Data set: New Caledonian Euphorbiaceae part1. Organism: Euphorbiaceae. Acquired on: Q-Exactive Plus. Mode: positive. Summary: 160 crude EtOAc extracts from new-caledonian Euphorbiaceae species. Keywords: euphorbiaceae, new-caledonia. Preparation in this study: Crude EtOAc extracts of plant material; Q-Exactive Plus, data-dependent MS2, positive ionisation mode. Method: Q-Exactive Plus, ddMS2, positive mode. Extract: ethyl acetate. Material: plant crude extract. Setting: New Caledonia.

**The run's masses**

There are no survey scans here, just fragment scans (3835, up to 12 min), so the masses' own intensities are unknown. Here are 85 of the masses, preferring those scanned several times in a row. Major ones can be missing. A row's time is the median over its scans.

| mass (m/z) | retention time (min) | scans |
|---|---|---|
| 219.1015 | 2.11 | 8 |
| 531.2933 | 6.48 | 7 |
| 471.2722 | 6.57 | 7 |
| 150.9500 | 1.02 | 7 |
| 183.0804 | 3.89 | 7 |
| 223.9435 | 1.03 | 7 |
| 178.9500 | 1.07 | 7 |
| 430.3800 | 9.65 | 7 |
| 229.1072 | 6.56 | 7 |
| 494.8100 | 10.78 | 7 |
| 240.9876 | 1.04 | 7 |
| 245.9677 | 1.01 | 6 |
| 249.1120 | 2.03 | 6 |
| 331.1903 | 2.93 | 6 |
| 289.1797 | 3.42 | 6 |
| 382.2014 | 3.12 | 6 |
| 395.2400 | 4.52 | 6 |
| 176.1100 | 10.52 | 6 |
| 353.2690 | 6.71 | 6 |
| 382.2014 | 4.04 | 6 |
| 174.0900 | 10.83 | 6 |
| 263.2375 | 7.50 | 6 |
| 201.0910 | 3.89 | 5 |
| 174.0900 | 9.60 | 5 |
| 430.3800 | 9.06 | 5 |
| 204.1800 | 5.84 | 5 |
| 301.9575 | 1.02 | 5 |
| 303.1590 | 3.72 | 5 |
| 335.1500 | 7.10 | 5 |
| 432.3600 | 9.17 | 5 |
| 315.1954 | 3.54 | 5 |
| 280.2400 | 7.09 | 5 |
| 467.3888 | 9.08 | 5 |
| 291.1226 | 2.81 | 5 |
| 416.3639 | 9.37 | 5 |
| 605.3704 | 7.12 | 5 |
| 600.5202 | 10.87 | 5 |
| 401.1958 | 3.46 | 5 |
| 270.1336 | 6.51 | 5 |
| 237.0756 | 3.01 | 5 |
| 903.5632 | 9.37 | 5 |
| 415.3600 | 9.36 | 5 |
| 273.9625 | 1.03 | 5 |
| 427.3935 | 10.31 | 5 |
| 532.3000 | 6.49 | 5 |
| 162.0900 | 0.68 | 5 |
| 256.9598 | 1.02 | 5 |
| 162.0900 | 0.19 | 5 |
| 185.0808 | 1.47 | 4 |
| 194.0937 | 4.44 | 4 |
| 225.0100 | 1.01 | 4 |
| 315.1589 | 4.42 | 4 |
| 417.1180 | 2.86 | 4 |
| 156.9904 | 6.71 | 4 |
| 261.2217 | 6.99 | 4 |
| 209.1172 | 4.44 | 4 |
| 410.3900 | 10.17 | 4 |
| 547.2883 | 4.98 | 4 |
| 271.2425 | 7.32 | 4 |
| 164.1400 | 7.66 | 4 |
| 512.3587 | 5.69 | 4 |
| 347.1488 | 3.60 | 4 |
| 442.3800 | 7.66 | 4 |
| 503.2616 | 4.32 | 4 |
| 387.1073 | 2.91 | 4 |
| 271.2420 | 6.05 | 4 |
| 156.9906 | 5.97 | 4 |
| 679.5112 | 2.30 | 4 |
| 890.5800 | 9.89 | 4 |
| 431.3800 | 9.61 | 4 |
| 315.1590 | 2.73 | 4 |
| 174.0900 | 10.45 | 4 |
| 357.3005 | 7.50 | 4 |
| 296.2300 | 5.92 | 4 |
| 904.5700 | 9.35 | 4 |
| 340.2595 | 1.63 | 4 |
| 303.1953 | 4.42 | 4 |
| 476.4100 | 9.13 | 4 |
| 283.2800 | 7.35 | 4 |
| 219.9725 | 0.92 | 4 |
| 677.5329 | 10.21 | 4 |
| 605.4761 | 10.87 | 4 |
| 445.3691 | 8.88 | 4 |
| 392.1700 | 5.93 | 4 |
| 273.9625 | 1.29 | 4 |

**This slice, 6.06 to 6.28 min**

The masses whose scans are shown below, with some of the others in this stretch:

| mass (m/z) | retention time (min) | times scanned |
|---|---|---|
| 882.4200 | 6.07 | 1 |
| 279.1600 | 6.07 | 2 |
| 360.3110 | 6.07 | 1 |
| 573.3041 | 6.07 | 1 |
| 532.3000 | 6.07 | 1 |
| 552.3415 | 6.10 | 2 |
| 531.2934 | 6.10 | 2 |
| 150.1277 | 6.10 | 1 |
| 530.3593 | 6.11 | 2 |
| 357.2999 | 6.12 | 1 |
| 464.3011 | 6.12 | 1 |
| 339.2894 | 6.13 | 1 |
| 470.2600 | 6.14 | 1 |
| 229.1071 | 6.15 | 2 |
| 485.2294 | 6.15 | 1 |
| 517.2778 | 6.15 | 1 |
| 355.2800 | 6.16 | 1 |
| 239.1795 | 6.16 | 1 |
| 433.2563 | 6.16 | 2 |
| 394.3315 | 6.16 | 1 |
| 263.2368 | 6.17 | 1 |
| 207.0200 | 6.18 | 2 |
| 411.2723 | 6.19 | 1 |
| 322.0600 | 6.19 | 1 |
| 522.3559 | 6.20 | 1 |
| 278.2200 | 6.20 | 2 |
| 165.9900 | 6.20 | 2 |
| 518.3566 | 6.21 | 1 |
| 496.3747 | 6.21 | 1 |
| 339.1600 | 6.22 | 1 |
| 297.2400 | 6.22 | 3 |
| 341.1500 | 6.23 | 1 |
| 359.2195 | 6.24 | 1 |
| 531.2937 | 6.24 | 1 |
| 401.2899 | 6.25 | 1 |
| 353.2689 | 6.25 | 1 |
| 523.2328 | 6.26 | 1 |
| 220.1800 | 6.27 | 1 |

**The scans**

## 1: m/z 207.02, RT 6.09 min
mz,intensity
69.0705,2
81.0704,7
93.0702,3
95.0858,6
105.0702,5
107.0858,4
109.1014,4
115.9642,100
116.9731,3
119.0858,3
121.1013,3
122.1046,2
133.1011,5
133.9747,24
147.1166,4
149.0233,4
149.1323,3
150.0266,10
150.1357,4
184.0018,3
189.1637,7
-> Not annotated.

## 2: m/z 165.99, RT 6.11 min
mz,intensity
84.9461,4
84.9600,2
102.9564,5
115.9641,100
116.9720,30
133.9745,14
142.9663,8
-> Likely inorganic or metal-containing ion. Estimated probability 0.80.

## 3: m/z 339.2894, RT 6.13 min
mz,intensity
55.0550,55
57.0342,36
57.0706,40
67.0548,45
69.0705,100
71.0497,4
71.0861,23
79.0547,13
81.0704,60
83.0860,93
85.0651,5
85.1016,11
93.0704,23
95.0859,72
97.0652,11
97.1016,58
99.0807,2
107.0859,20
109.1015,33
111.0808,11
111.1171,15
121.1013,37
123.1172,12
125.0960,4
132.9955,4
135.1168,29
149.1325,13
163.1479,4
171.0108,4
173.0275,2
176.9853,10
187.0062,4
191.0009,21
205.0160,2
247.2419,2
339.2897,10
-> C21H40O4, seen as [M+H-H2O]+: MG 18:1. The chain is known only by its carbons and double bonds. Class: monoacylglycerol.
Peaks:
  55.0550: C4H7+
  57.0342: C3H5O+
  57.0706: C4H9+
  67.0548: C5H7+
  69.0705: C5H9+
  71.0497: C4H7O+
  71.0861: C5H11+
  79.0547: C6H7+
  81.0704: C6H9+
  83.0860: C6H11+
  85.0651: C5H9O+
  85.1016: C6H13+
  93.0704: C7H9+
  95.0859: C7H11+
  97.0652: C6H9O+
  97.1016: C7H13+
  99.0807: C6H11O+
  107.0859: C8H11+
  109.1015: C8H13+
  111.0808: C7H11O+
  111.1171: C8H15+
  123.1172: C9H15+
  125.0960: C8H13O+
  135.1168: C10H15+
  149.1325: C11H17+ (C10H22O3 lost)
  163.1479: C12H19+ (C9H20O3 lost)
  247.2419: C18H31+ (C3H8O3 lost)
  339.2897: C21H39O3+ precursor

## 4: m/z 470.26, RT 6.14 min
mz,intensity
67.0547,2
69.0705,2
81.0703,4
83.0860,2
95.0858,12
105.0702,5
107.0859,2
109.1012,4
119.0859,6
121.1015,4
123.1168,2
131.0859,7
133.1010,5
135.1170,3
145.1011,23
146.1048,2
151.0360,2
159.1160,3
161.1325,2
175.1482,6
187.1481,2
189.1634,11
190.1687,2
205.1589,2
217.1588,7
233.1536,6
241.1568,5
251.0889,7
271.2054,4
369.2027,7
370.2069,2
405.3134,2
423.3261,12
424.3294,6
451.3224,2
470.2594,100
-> Fragments with one fitting formula: 161.1325 C12H17+, 145.1011 C11H13+, 135.1170 C10H15+, 133.1010 C10H13+, 131.0859 C10H11+, 123.1168 C9H15+, 119.0859 C9H11+, 109.1012 C8H13+, 107.0859 C8H11+, 105.0702 C8H9+, 95.0858 C7H11+, 83.0860 C6H11+, 81.0703 C6H9+, 69.0705 C5H9+, 67.0547 C5H7+.

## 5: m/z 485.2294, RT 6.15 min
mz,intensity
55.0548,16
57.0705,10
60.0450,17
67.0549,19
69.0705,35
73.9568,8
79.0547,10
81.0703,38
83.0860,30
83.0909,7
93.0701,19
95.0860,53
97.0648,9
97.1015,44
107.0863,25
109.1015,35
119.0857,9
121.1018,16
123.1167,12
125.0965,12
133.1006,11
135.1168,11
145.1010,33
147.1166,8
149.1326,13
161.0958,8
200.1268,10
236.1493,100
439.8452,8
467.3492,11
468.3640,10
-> Fragments with one fitting formula: 149.1326 C11H17+, 147.1166 C11H15+, 145.1010 C11H13+, 135.1168 C10H15+, 133.1006 C10H13+, 125.0965 C8H13O+, 123.1167 C9H15+, 119.0857 C9H11+, 109.1015 C8H13+, 107.0863 C8H11+, 97.1015 C7H13+, 97.0648 C6H9O+, 95.0860 C7H11+, 93.0701 C7H9+, 83.0860 C6H11+, 81.0703 C6H9+, 79.0547 C6H7+, 69.0705 C5H9+, 67.0549 C5H7+, 60.0450 C2H6NO+, 57.0705 C4H9+, 55.0548 C4H7+.

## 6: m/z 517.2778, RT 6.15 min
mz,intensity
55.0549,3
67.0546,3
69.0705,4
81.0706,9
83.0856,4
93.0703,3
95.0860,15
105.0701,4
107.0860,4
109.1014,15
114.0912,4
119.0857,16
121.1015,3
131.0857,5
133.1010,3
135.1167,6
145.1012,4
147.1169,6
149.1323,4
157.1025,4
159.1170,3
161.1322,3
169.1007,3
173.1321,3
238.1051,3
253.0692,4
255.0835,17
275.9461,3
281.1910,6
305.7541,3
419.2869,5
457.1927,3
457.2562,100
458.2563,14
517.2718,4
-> Fragments with one fitting formula: 147.1169 C11H15+, 135.1167 C10H15+, 119.0857 C9H11+, 109.1014 C8H13+, 95.0860 C7H11+, 81.0706 C6H9+.

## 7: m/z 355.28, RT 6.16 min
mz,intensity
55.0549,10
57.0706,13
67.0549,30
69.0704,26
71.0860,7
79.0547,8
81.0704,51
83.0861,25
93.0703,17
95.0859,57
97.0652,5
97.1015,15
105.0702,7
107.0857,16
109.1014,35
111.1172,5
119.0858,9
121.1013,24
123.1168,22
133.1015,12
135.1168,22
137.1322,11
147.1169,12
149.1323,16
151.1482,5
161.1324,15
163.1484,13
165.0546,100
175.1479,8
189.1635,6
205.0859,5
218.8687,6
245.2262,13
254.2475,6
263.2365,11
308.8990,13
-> Fragments with one fitting formula: 163.1484 C12H19+, 151.1482 C11H19+, 149.1323 C11H17+, 147.1169 C11H15+, 137.1322 C10H17+, 135.1168 C10H15+, 133.1015 C10H13+, 123.1168 C9H15+, 119.0858 C9H11+, 111.1172 C8H15+, 109.1014 C8H13+, 107.0857 C8H11+, 105.0702 C8H9+, 97.1015 C7H13+, 97.0652 C6H9O+, 95.0859 C7H11+, 93.0703 C7H9+, 83.0861 C6H11+, 81.0704 C6H9+, 79.0547 C6H7+, 71.0860 C5H11+, 69.0704 C5H9+, 67.0549 C5H7+, 57.0706 C4H9+, 55.0549 C4H7+.

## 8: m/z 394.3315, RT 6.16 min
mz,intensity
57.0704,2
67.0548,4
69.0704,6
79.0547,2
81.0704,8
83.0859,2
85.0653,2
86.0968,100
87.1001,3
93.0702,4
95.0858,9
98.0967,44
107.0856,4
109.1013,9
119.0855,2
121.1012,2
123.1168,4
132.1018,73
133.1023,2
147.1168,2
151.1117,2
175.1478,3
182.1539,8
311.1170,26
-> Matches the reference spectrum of FA 18:2 amide of leucine: C24H43NO3, ion [M+H]+. Belongs to N-acyl amide.
Peaks:
  57.0704: C4H9+
  67.0548: C5H7+
  69.0704: C5H9+
  79.0547: C6H7+
  81.0704: C6H9+
  83.0859: C6H11+
  85.0653: C5H9O+
  86.0968: C5H12N+
  93.0702: C7H9+
  95.0858: C7H11+
  98.0967: C6H12N+
  107.0856: C8H11+
  109.1013: C8H13+
  119.0855: C9H11+
  123.1168: C9H15+
  132.1018: C6H14NO2+
  147.1168: C11H15+
  175.1478: C13H19+
  182.1539: C11H20NO+

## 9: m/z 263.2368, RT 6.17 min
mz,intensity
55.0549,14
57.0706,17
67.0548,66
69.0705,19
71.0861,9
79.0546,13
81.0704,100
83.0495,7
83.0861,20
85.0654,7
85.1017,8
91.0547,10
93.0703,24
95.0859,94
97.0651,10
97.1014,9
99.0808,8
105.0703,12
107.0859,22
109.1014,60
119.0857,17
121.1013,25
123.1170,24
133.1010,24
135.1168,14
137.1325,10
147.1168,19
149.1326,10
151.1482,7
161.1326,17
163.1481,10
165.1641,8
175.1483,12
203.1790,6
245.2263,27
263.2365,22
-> Lipid FA 18:2 (C18H32O2, [M+H-H2O]+), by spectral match. Double-bond position and branching are not determined. Class: fatty acid.
Peaks:
  55.0549: C4H7+
  57.0706: C4H9+
  67.0548: C5H7+ (C13H24O lost)
  69.0705: C5H9+ (C13H22O lost)
  71.0861: C5H11+ (C13H20O lost)
  79.0546: C6H7+ (C12H24O lost)
  81.0704: C6H9+ (C12H22O lost)
  83.0495: C5H7O+ (C13H24 lost)
  83.0861: C6H11+ (C12H20O lost)
  85.0654: C5H9O+ (C13H22 lost)
  91.0547: C7H7+ (C11H24O lost)
  93.0703: C7H9+ (C11H22O lost)
  95.0859: C7H11+ (C11H20O lost)
  97.0651: C6H9O+ (C12H22 lost)
  97.1014: C7H13+ (C11H18O lost)
  99.0808: C6H11O+ (C12H20 lost)
  105.0703: C8H9+ (C10H22O lost)
  107.0859: C8H11+ (C10H20O lost)
  109.1014: C8H13+ (C10H18O lost)
  119.0857: C9H11+ (C9H20O lost)
  123.1170: C9H15+ (C9H16O lost)
  133.1010: C10H13+ (C8H18O lost)
  135.1168: C10H15+ (C8H16O lost)
  137.1325: C10H17+ (C8H14O lost)
  147.1168: C11H15+ (C7H16O lost)
  149.1326: C11H17+ (C7H14O lost)
  161.1326: C12H17+ (C6H14O lost)
  175.1483: C13H19+ (C5H12O lost)
  263.2365: C18H31O+ precursor

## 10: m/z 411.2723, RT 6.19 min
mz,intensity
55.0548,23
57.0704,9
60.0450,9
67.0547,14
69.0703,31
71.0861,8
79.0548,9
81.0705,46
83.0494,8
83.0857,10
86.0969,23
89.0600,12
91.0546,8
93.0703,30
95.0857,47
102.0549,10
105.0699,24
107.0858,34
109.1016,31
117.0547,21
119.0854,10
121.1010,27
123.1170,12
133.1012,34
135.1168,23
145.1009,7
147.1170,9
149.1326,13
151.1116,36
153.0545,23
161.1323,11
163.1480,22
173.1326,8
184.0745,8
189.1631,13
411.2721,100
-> Fragments with one fitting formula: 173.1326 C13H17+, 163.1480 C12H19+, 161.1323 C12H17+, 149.1326 C11H17+, 147.1170 C11H15+, 145.1009 C11H13+, 135.1168 C10H15+, 133.1012 C10H13+, 123.1170 C9H15+, 119.0854 C9H11+, 117.0547 C5H9O3+, 109.1016 C8H13+, 107.0858 C8H11+, 105.0699 C8H9+, 102.0549 C4H8NO2+, 95.0857 C7H11+, 93.0703 C7H9+, 91.0546 C7H7+, 89.0600 C4H9O2+, 86.0969 C5H12N+, 83.0857 C6H11+, 83.0494 C5H7O+, 81.0705 C6H9+, 79.0548 C6H7+, 71.0861 C5H11+, 69.0703 C5H9+, 67.0547 C5H7+, 60.0450 C2H6NO+, 57.0704 C4H9+, 55.0548 C4H7+. Often a marker: 91.0546 (benzyl or tropylium), 89.0600 (polyethylene glycol unit); isomers are possible.

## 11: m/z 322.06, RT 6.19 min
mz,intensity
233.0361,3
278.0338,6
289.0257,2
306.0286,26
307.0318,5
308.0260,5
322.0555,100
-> No confident match or formula.

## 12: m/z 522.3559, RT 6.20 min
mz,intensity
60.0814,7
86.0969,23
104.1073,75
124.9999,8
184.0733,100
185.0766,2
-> Lipid: LPC 18:1 (C26H52NO7P, [M+H]+).
Peaks:
  60.0814: C3H10N+
  86.0969: C5H12N+
  104.1073: C5H14NO+
  124.9999: C2H6O4P+
  184.0733: C5H15NO4P+

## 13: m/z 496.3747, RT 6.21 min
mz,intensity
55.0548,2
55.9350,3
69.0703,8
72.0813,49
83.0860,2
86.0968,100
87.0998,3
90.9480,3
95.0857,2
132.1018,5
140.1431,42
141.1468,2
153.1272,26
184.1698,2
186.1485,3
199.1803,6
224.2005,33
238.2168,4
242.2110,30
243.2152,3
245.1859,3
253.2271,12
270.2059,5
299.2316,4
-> Fragments with one fitting formula: 140.1431 C9H18N+, 86.0968 C5H12N+, 72.0813 C4H10N+, 69.0703 C5H9+. Often a marker: 86.0968 (leucine or isoleucine immonium); isomers are possible.

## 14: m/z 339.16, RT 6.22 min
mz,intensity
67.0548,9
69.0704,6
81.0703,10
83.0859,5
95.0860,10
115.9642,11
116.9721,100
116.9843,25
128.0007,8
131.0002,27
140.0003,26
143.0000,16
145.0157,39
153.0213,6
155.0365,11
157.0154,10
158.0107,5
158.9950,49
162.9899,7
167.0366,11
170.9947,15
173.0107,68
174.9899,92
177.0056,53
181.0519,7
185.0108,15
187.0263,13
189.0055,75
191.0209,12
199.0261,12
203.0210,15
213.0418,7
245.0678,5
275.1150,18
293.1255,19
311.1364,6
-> Fragments with one fitting formula: 95.0860 C7H11+, 83.0859 C6H11+, 81.0703 C6H9+, 69.0704 C5H9+, 67.0548 C5H7+.

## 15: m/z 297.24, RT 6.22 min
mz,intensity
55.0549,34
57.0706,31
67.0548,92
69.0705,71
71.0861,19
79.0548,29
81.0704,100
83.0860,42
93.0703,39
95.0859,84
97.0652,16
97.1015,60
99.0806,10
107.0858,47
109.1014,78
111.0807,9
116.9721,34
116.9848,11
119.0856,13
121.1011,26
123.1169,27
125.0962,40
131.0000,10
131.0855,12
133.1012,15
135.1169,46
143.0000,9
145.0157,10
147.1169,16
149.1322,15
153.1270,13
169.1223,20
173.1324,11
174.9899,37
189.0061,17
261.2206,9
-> Fragments with one fitting formula: 97.1015 C7H13+, 97.0652 C6H9O+, 95.0859 C7H11+, 93.0703 C7H9+, 83.0860 C6H11+, 81.0704 C6H9+, 79.0548 C6H7+, 71.0861 C5H11+, 69.0705 C5H9+, 67.0548 C5H7+, 57.0706 C4H9+, 55.0549 C4H7+.

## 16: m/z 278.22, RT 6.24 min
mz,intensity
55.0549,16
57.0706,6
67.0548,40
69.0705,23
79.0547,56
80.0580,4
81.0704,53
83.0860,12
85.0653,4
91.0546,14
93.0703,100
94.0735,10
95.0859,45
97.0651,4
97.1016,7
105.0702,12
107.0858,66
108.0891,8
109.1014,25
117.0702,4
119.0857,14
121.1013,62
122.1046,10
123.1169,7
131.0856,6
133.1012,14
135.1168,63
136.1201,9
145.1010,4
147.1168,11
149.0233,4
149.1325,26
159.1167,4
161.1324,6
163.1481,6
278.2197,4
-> Composition C18H29O2+; not identified further. Estimated probability 0.90. Likely class: Fatty Acyls. What was isolated is the M+1 isotope of that ion.

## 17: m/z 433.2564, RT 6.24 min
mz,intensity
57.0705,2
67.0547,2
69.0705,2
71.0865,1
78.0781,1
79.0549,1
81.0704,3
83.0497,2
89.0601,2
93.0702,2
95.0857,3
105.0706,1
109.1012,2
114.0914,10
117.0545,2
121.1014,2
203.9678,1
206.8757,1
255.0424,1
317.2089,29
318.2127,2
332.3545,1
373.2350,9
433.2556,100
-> Fragments with one fitting formula: 117.0545 C5H9O3+, 114.0914 C6H12NO+, 109.1012 C8H13+, 95.0857 C7H11+, 93.0702 C7H9+, 89.0601 C4H9O2+, 83.0497 C5H7O+, 81.0704 C6H9+, 69.0705 C5H9+, 67.0547 C5H7+, 57.0705 C4H9+.

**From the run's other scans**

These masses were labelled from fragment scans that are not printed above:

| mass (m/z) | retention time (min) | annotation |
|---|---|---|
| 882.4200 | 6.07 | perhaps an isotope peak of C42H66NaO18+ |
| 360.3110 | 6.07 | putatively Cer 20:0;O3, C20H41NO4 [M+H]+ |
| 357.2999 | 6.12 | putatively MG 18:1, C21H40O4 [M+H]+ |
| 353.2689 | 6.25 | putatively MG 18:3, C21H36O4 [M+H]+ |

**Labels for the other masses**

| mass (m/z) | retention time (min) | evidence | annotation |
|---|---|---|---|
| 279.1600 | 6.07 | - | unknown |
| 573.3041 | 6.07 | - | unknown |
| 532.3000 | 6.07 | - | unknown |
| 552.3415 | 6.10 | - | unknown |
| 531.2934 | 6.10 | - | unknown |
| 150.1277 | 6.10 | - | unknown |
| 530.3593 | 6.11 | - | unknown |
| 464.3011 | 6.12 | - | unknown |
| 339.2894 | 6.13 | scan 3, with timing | probably [M+H-H2O]+ of the molecule that gives 357.2999 (putatively MG 18:1) |
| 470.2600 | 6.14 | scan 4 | unknown |
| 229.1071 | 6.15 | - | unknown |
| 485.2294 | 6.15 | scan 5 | unknown |
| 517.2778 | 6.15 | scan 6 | unknown |
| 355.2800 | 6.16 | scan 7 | unknown |
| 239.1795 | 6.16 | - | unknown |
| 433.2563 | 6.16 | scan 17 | unknown |
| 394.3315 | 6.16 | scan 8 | putatively FA 18:2 amide of leucine, C24H43NO3 [M+H]+ |
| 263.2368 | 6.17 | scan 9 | putatively FA 18:2, C18H32O2 [M+H-H2O]+ |
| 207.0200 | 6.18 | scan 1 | unknown |
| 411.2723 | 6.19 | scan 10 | unknown |
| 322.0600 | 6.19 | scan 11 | unknown |
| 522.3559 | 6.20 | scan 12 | LPC 18:1, C26H52NO7P [M+H]+ |
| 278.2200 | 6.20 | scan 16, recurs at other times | perhaps an isotope peak of C18H29O2+ (perhaps background, or a peak's tail) |
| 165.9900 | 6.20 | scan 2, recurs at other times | probably an inorganic or metal-containing ion (perhaps background, or a peak's tail) |
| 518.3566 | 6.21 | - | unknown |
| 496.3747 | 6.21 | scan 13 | unknown |
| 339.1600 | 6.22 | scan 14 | unknown |
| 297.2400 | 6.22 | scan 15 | unknown |
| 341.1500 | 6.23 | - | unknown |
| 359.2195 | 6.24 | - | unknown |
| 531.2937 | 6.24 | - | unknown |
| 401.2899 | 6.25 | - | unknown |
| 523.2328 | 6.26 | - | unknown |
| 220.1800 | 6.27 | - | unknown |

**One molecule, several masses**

- At 6.12 min, 2 masses probably come from one molecule, putatively MG 18:1 (C21H40O4): 357.2999 [M+H]+ and 339.2894 [M+H-H2O]+.